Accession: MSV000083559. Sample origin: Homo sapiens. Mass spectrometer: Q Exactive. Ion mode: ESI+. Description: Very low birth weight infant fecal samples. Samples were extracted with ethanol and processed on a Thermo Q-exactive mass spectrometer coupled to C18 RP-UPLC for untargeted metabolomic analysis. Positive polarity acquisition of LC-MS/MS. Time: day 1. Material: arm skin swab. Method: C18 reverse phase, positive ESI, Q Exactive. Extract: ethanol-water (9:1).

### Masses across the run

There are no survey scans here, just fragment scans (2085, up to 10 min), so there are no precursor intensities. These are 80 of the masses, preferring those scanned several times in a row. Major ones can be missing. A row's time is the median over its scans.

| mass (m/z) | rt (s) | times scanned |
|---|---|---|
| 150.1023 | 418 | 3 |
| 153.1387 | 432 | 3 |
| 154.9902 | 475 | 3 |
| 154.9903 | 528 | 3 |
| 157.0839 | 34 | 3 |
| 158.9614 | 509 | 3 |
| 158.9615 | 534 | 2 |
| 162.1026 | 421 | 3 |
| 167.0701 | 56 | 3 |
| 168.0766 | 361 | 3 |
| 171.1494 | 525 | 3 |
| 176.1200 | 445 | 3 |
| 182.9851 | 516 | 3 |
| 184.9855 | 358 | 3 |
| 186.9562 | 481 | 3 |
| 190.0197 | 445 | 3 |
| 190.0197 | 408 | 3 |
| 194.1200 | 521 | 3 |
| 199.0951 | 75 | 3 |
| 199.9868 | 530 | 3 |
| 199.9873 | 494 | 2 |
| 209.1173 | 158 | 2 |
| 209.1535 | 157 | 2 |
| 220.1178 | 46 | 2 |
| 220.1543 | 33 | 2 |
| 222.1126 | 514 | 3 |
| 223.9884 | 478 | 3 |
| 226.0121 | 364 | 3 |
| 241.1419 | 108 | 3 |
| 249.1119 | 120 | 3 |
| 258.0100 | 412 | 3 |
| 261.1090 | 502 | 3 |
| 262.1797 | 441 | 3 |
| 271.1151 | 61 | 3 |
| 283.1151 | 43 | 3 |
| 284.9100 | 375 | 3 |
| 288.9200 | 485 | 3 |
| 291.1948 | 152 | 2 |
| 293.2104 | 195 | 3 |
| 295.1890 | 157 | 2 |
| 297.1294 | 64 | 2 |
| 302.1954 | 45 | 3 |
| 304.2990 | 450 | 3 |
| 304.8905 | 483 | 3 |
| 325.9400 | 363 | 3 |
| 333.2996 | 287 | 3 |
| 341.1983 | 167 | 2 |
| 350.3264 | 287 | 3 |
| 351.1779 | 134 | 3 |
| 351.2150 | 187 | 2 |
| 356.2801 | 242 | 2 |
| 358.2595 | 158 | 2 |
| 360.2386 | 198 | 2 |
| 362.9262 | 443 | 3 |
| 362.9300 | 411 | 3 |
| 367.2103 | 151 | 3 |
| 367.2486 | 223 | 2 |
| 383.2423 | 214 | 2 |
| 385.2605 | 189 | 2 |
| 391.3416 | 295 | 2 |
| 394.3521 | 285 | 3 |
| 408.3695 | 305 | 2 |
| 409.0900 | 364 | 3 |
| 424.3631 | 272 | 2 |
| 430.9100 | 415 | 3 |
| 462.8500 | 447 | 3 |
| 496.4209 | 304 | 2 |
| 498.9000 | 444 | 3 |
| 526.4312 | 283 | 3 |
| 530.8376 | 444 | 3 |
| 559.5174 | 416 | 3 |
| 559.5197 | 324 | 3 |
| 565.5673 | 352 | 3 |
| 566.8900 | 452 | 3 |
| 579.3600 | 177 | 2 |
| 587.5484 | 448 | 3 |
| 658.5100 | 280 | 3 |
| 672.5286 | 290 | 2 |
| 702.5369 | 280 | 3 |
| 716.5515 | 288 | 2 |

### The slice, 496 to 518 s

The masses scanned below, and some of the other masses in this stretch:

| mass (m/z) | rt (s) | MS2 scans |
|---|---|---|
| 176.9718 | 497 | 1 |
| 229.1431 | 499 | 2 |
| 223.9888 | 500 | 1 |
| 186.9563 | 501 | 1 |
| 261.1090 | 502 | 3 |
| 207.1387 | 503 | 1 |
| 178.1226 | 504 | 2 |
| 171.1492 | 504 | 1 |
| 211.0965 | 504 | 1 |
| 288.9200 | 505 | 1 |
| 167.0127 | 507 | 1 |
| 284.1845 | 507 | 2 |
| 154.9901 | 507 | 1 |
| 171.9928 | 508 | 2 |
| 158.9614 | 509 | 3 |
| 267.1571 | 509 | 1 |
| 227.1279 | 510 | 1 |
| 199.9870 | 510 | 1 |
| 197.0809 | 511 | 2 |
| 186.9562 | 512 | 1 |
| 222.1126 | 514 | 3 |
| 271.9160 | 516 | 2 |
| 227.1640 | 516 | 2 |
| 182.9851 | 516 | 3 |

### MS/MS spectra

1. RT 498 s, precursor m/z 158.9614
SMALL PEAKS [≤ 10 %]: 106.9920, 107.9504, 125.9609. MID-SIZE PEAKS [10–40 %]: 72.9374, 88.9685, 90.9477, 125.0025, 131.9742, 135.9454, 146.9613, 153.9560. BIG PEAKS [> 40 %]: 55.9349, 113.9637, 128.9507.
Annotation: Likely salt cluster ion.

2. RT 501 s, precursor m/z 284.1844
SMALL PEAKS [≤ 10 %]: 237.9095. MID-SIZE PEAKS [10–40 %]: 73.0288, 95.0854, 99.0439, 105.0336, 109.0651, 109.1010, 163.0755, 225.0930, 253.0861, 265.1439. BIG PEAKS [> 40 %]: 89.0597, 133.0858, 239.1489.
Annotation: Tentative composition C15H26NO4+. A better scan would help confirm this.
Annotated peaks:
  73.0288 C3H5O2+
  95.0854 C7H11+
  99.0439 C5H7O2+
  105.0336 C7H5O+
  109.0651 C7H9O+
  109.1010 C8H13+

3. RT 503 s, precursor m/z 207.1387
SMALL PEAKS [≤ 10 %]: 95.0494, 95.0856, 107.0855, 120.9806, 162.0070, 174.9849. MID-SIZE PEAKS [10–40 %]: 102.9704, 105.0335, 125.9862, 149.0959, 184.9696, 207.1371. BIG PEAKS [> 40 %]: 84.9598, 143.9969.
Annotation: Tentative composition C13H19O2+. A better scan would help confirm this. Much of the strong signal is not assigned to this ion.

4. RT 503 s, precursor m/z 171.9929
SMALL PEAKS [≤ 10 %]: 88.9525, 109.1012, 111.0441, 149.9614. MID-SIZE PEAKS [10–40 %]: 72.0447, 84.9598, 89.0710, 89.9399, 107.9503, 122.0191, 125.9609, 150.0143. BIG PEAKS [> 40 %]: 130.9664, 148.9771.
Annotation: Reads as iron adduct ion (FeC4H8N2O2+). A better scan would help confirm this.

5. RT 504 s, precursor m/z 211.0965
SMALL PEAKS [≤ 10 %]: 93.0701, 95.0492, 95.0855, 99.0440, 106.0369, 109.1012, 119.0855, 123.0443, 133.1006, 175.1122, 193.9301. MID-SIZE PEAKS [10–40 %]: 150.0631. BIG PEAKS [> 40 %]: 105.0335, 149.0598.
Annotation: Tentatively 2-(2-Hydroxyethoxy)ethyl benzoate, O=C(OCCOCCO)c1ccccc1 or a related isomer (C11H14O4, [M+H]+).
Annotated peaks:
  105.0335 C7H5O+
  149.0598 C9H9O2+
Ranked candidates for C11H14O4 [M+H]+:
  2-(2-Hydroxyethoxy)ethyl benzoate, O=C(OCCOCCO)c1ccccc1: 0.45
  not listed: 0.55

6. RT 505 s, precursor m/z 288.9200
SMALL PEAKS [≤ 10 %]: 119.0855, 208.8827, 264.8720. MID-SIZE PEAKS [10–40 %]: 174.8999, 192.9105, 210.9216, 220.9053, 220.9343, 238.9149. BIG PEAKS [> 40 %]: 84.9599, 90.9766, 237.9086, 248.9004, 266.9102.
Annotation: Likely inorganic or metal-containing ion.

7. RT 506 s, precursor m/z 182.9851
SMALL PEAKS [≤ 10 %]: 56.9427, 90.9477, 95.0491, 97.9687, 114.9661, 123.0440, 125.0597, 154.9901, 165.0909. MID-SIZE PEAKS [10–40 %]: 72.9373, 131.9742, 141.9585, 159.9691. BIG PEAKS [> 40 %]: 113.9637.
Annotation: Likely inorganic or metal-containing ion.

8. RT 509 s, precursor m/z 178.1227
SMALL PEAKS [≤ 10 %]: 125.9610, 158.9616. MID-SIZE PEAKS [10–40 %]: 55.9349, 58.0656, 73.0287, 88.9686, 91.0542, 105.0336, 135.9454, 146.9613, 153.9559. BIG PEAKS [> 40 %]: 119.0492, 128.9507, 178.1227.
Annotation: The ion is C11H16NO+.

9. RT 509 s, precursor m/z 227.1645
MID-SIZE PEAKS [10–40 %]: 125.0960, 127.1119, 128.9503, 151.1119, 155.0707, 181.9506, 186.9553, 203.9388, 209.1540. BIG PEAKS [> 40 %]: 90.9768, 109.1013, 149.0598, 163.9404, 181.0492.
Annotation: C13H23O3+; most likely C13H22O3 as [M+H]+. No structure assigned. Much of the strong signal is not assigned to this ion.

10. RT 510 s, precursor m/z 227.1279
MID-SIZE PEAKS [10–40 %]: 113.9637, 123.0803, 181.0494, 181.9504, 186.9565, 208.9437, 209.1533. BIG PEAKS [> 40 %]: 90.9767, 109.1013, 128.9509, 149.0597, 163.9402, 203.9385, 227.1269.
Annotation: C12H19O4+; most likely C12H18O4 as [M+H]+. No structure assigned.

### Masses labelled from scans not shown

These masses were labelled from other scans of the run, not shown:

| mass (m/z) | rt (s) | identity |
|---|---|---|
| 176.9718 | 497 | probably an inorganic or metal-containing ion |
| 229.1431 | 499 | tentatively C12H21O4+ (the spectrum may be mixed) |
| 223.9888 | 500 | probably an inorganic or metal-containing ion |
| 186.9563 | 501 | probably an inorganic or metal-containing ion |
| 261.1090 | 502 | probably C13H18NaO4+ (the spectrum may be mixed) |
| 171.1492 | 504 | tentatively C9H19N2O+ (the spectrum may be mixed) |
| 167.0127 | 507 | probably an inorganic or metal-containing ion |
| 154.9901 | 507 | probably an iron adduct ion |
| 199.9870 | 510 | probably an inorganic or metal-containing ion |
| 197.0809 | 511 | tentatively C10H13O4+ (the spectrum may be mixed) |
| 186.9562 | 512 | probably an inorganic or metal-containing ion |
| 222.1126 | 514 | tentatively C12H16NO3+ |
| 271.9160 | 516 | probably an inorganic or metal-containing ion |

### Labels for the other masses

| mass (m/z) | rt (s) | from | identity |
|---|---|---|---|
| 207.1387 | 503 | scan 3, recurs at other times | tentatively C13H19O2+ (the spectrum may be mixed) (perhaps background, or a peak's tail) |
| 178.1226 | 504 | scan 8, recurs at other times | probably C11H16NO+ (perhaps background, or a peak's tail) |
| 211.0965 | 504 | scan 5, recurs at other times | tentatively 2-(2-Hydroxyethoxy)ethyl benzoate or an isomer, C11H14O4 [M+H]+, usually a lab contaminant (perhaps background, or a peak's tail) |
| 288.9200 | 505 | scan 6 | probably an inorganic or metal-containing ion |
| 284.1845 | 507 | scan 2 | tentatively C15H26NO4+ |
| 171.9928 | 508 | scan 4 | probably an iron adduct ion |
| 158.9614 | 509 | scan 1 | probably a salt cluster ion |
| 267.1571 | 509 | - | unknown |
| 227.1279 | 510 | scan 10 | probably C12H18O4 [M+H]+ |
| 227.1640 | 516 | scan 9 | probably C13H22O3 [M+H]+ (the spectrum may be mixed) |
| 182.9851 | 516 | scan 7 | probably an inorganic or metal-containing ion |